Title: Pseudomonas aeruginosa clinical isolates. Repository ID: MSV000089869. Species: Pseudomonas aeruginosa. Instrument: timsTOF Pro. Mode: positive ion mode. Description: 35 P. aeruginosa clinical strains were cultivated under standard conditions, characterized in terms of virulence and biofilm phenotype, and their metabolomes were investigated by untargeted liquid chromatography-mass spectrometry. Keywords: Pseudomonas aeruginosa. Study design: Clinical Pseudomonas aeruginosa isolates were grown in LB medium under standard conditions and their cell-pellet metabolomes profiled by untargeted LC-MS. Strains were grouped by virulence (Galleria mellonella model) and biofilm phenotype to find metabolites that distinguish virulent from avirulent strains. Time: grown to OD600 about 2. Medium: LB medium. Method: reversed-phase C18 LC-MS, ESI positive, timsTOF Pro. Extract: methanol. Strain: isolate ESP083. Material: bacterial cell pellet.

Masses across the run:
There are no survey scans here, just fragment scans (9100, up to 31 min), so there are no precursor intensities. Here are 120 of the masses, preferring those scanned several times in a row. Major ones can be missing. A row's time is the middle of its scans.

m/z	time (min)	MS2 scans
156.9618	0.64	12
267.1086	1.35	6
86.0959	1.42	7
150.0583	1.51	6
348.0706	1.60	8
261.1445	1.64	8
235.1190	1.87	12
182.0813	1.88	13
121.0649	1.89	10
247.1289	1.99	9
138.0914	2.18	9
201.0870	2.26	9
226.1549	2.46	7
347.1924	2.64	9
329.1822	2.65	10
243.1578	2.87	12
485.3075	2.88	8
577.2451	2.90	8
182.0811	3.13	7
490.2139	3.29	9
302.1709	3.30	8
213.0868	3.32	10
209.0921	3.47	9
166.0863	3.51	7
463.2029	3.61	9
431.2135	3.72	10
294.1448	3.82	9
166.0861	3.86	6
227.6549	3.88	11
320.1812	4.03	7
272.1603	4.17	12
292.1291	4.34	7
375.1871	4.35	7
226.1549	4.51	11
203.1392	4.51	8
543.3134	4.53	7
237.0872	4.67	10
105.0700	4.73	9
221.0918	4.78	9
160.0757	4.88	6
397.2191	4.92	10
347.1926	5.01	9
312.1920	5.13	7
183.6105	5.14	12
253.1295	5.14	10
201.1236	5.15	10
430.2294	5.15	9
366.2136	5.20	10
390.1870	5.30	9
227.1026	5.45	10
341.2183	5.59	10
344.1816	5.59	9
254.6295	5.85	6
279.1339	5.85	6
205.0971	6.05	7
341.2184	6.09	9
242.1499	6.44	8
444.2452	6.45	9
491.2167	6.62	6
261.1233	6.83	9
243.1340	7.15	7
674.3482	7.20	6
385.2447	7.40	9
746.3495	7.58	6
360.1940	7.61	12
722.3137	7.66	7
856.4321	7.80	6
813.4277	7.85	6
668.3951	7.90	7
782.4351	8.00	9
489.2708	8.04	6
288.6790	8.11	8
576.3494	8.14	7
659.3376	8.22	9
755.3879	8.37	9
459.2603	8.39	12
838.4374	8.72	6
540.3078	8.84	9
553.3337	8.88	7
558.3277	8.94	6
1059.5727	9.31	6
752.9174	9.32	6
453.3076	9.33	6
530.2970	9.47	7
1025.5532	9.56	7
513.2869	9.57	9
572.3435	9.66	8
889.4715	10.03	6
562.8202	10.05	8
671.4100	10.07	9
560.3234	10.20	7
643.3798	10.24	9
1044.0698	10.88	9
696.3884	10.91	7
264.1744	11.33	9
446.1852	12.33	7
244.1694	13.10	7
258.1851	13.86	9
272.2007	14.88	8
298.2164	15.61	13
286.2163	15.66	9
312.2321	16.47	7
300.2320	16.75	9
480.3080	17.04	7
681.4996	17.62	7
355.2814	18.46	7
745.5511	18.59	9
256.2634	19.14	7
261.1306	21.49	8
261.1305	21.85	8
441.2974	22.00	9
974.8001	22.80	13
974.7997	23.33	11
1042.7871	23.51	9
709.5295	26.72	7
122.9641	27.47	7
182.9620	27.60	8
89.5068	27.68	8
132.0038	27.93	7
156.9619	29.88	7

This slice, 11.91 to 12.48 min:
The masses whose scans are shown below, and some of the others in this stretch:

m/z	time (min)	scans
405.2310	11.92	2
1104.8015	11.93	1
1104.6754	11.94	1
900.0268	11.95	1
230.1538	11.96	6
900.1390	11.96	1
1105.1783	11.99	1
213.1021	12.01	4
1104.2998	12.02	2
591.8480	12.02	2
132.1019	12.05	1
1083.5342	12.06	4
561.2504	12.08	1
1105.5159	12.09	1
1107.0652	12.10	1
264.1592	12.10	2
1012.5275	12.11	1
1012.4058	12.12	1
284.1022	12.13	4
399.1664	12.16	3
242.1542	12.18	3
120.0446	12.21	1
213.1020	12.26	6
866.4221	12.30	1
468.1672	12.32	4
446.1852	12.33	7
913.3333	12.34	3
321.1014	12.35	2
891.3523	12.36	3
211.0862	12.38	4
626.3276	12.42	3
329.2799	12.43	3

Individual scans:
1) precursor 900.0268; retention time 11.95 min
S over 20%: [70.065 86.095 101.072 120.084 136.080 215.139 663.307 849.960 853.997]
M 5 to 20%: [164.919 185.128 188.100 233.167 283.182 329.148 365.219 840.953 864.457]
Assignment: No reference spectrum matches. Formula: undetermined. Mass differences fit C3H9N to 840.953. Low-mass fragments fit 70.065 C4H8N+. Commonly read as 70.065 (proline immonium), though other structures fit.

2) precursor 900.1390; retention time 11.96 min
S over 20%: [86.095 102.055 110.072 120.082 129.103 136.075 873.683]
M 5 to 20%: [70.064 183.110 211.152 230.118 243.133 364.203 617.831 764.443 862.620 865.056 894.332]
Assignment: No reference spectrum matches. Formula: undetermined. Low-mass fragments fit 129.103 C6H13N2O+, 102.055 C4H8NO2+.

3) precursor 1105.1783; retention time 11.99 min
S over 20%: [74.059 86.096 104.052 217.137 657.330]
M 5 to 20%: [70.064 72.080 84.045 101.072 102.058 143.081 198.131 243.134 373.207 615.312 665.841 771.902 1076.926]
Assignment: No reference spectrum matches. Formula: undetermined. Low-mass fragments fit 84.045 C4H6NO+, 72.080 C4H10N+. Commonly read as 84.045 (glutamate or glutamine fragment), though other structures fit.

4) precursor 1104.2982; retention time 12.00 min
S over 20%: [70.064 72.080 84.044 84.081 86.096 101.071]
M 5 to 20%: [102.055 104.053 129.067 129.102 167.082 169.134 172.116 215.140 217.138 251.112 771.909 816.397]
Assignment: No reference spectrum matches. Formula: undetermined. Low-mass fragments fit 169.134 C9H17N2O+, 167.082 C8H11N2O2+, 129.102 C6H13N2O+, 102.055 C4H8NO2+, 101.071 C4H9N2O+, 86.096 C5H12N+, 84.081 C5H10N+, 84.044 C4H6NO+. Commonly read as 86.096 (leucine or isoleucine immonium), 84.081 (lysine or pipecolate immonium), 84.044 (glutamate or glutamine fragment), though other structures fit.

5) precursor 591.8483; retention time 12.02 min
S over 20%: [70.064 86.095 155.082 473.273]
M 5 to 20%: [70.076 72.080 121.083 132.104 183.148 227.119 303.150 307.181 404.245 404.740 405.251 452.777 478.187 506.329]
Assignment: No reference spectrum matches. Formula: undetermined. Low-mass fragments fit 155.082 C7H11N2O2+, 72.080 C4H10N+.

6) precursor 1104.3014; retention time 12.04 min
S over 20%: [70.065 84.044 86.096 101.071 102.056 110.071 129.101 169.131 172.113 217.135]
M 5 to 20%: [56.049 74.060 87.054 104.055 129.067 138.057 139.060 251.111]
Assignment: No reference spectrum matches. Formula: undetermined. Low-mass fragments fit 110.071 C5H8N3+, 101.071 C4H9N2O+, 86.096 C5H12N+, 84.044 C4H6NO+, 74.060 C3H8NO+, 70.065 C4H8N+, 56.049 C3H6N+. Commonly read as 110.071 (histidine immonium), 86.096 (leucine or isoleucine immonium), 84.044 (glutamate or glutamine fragment), though other structures fit.

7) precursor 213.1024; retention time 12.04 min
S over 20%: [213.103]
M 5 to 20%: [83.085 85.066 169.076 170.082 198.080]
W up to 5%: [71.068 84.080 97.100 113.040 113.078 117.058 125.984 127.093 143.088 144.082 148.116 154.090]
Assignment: Likely formula C13H12N2O ([M+H]+, ion C13H13N2O+).

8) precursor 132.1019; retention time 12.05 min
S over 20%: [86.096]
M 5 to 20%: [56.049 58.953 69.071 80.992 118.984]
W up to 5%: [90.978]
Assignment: Likely formula C6H13NO2 ([M+H]+, ion C6H14NO2+). Confidence 0.92. Class: Carboxylic acids and derivatives. This scan alone may not settle the call.
Fragment ions: m/z 56.049 C3H6N+ loss of C3H8O2; m/z 69.071 C5H9+ loss of CH5NO2; m/z 86.096 C5H12N+ loss of CH2O2
Ranked candidates for C6H13NO2 [M+H]+: Isoleucine, CCC(C)C(N)C(=O)O (0.26); Leucine, CC(C)CC(N)C(=O)O (0.07); Norleucine, CCCCC(N)C(=O)O (0.06); none of these (0.61)

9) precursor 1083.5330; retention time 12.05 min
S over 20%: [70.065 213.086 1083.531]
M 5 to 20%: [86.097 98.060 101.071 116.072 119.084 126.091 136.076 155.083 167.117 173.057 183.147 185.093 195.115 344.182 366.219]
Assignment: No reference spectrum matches. Formula: undetermined. Low-mass fragments fit 136.076 C8H10NO+, 101.071 C4H9N2O+, 98.060 C5H8NO+, 86.097 C5H12N+, 70.065 C4H8N+. Commonly read as 70.065 (proline immonium), though other structures fit.

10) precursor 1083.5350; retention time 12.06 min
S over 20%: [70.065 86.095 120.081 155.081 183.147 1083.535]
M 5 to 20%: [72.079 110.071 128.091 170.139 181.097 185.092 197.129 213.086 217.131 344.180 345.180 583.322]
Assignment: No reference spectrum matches. Formula: undetermined. Low-mass fragments fit 120.081 C8H10N+, 70.065 C4H8N+. Commonly read as 120.081 (phenylalanine immonium), 70.065 (proline immonium), though other structures fit.

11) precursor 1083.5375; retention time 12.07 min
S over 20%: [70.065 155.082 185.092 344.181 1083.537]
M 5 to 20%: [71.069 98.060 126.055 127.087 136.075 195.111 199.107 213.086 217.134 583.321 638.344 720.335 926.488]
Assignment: Best ion formula, uncertain: C52H71N14O12+. Confidence 0.56.
Fragment ions: m/z 70.065 C4H8N+; m/z 98.060 C5H8NO+; m/z 126.055 C6H8NO2+; m/z 127.087 C6H11N2O+; m/z 136.075 C8H10NO+; m/z 155.082 C7H11N2O2+; m/z 185.092 C8H13N2O3+; m/z 199.107 C9H15N2O3+; m/z 217.134 C13H17N2O+; m/z 344.181 C15H26N3O6+; m/z 1083.537 C52H71N14O12+ precursor

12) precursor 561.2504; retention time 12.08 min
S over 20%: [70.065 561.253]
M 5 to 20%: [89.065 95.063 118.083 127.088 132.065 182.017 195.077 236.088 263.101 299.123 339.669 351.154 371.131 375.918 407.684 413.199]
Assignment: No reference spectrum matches. Formula: undetermined. Low-mass fragments fit 132.065 C5H10NO3+, 70.065 C4H8N+. Commonly read as 70.065 (proline immonium), though other structures fit.

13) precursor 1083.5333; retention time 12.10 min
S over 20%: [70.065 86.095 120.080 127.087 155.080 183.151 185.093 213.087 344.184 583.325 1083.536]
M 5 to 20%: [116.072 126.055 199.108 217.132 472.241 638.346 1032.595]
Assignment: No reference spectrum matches. Formula: undetermined. Low-mass fragments fit 127.087 C6H11N2O+, 126.055 C6H8NO2+, 120.080 C8H10N+, 70.065 C4H8N+. Commonly read as 120.080 (phenylalanine immonium), 70.065 (proline immonium), though other structures fit.

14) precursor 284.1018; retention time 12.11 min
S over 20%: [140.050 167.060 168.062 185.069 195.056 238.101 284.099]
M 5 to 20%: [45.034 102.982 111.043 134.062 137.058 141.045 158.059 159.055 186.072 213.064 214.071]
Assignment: Likely formula C15H13N3O3 ([M+H]+, ion C15H14N3O3+). This scan alone may not settle the call. Confidence 0.90.
Fragment ions: m/z 45.034 C2H5O+; m/z 137.058 C6H7N3O+•; m/z 140.050 C10H6N+ loss of C5H8N2O3; m/z 141.045 C9H5N2+ loss of C6H9NO3; m/z 159.055 C9H7N2O+ loss of C6H7NO2; m/z 167.060 C11H7N2+ loss of C4H7NO3; m/z 195.056 C12H7N2O+ loss of C3H7NO2
Ranked candidates for C15H13N3O3 [M+H]+: 2-(9H-pyrido[3,4-b]indole-3-carbonylamino)propanoic acid, CC(NC(=O)c1cc2c(cn1)[nH]c1ccccc12)C(=O)O (0.39); none of these (0.61)

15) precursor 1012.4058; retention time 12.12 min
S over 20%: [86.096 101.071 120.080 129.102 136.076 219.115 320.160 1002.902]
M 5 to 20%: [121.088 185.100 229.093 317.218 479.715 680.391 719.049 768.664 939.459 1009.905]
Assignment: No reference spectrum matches. Formula: undetermined. Low-mass fragments fit 136.076 C8H10NO+, 129.102 C6H13N2O+, 120.080 C8H10N+, 101.071 C4H9N2O+, 86.096 C5H12N+. Commonly read as 136.076 (tyrosine immonium), 120.080 (phenylalanine immonium), 86.096 (leucine or isoleucine immonium), though other structures fit.

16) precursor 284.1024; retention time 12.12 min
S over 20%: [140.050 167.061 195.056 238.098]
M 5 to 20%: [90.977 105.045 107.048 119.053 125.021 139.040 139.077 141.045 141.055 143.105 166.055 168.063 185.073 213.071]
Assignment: Tentatively 2-(9H-pyrido[3,4-b]indole-3-carbonylamino)propanoic acid, CC(NC(=O)c1cc2c(cn1)[nH]c1ccccc12)C(=O)O (C15H13N3O3, [M+H]+). Confidence 0.61.
Fragment ions: m/z 105.045 C6H5N2+ loss of C9H9NO3; m/z 139.040 C7H7O3+ loss of C8H7N3; m/z 140.050 C10H6N+ loss of C5H8N2O3; m/z 141.045 C9H5N2+ loss of C6H9NO3; m/z 167.061 C11H7N2+ loss of C4H7NO3; m/z 195.056 C12H7N2O+ loss of C3H7NO2; m/z 238.098 C14H12N3O+ loss of CH2O2
Ranked candidates for C15H13N3O3 [M+H]+: 2-(9H-pyrido[3,4-b]indole-3-carbonylamino)propanoic acid, CC(NC(=O)c1cc2c(cn1)[nH]c1ccccc12)C(=O)O (0.61); CC(NC(=O)c1nccc2c1[nH]c1ccccc12)C(=O)O (in silico) (0.05); none of these (0.34)

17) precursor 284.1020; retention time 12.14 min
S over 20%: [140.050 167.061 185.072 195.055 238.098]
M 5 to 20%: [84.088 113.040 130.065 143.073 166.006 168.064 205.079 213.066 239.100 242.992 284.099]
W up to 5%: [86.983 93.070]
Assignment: Tentatively 2-(9H-pyrido[3,4-b]indole-3-carbonylamino)propanoic acid, CC(NC(=O)c1cc2c(cn1)[nH]c1ccccc12)C(=O)O (C15H13N3O3, [M+H]+). Confidence 0.62.
Fragment ions: m/z 93.070 C7H9+ loss of C8H5N3O3; m/z 130.065 C9H8N+ loss of C6H6N2O3; m/z 140.050 C10H6N+ loss of C5H8N2O3; m/z 167.061 C11H7N2+ loss of C4H7NO3; m/z 195.055 C12H7N2O+ loss of C3H7NO2; m/z 213.066 C12H9N2O2+ loss of C3H5NO; m/z 238.098 C14H12N3O+ loss of CH2O2
Ranked candidates for C15H13N3O3 [M+H]+: 2-(9H-pyrido[3,4-b]indole-3-carbonylamino)propanoic acid, CC(NC(=O)c1cc2c(cn1)[nH]c1ccccc12)C(=O)O (0.62); CC(NC(=O)c1nccc2c1[nH]c1ccccc12)C(=O)O (in silico) (0.05); none of these (0.33)

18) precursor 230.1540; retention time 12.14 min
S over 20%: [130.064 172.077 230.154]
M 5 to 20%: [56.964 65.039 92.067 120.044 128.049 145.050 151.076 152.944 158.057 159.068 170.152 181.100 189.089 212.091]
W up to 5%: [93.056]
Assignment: Likely formula C15H19NO ([M+H]+, ion C15H20NO+).

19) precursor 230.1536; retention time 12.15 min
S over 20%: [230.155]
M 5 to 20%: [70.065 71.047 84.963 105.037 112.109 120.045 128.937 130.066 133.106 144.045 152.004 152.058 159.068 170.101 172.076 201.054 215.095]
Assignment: Likely formula C15H19NO ([M+H]+, ion C15H20NO+).

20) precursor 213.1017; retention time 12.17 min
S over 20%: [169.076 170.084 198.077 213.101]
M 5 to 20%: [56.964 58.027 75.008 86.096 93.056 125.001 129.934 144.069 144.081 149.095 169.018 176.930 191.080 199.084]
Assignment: Composition C13H13N2O+; not identified further. This scan alone may not settle the call.

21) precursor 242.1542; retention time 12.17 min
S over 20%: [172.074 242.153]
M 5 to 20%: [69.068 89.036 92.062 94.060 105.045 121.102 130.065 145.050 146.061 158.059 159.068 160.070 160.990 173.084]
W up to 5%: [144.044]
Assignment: Composition C16H20NO+; not identified further. This scan alone may not settle the call.

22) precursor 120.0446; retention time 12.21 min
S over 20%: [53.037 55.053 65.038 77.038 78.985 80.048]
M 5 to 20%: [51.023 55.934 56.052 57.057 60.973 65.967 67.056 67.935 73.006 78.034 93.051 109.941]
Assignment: Likely formula C7H5NO ([M+H]+, ion C7H6NO+).

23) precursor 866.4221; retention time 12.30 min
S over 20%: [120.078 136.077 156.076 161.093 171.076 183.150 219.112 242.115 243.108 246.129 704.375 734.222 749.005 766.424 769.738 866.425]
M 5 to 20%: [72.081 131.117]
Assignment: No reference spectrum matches. Formula: undetermined. Low-mass fragments fit 171.076 C7H11N2O3+, 72.081 C4H10N+.

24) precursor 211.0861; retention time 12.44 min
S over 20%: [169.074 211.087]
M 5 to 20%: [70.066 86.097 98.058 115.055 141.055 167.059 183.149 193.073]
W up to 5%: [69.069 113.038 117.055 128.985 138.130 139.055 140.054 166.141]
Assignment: Composition C13H11N2O+; not identified further. This scan alone may not settle the call.

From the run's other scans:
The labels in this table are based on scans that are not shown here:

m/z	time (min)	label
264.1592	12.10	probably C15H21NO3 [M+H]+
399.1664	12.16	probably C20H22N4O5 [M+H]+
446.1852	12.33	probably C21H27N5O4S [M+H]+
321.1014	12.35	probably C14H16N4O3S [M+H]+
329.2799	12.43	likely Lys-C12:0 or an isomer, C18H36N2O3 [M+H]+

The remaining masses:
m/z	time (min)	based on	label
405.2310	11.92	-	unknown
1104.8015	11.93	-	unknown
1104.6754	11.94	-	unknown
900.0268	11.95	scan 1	unknown
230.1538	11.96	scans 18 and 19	probably C15H19NO [M+H]+
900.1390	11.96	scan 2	unknown
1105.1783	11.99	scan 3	unknown
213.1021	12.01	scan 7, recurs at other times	probably C13H12N2O [M+H]+ (perhaps background, or a peak's tail)
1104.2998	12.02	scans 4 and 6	unknown
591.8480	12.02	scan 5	unknown
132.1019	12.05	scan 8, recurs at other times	probably C6H13NO2 [M+H]+ (perhaps background, or a peak's tail)
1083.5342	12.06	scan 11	tentatively C52H71N14O12+
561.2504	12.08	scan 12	unknown
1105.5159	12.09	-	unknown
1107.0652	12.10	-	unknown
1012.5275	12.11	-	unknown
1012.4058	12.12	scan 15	unknown
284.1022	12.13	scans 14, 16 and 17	tentatively 2-(9H-pyrido[3,4-b]indole-3-carbonylamino)propanoic acid, C15H13N3O3 [M+H]+
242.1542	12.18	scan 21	probably C16H20NO+
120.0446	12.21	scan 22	probably C7H5NO [M+H]+
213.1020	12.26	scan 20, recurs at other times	probably C13H13N2O+ (perhaps background, or a peak's tail)
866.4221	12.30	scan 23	unknown
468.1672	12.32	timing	probably [M+Na]+ of the molecule that gives 446.1852 (C21H27N5O4S)
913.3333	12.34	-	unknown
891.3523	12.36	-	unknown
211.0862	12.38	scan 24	probably C13H11N2O+
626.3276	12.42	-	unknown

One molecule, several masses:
- At 12.33 min, 2 masses probably come from one molecule, C21H27N5O4S: 446.1852 [M+H]+ and 468.1672 [M+Na]+.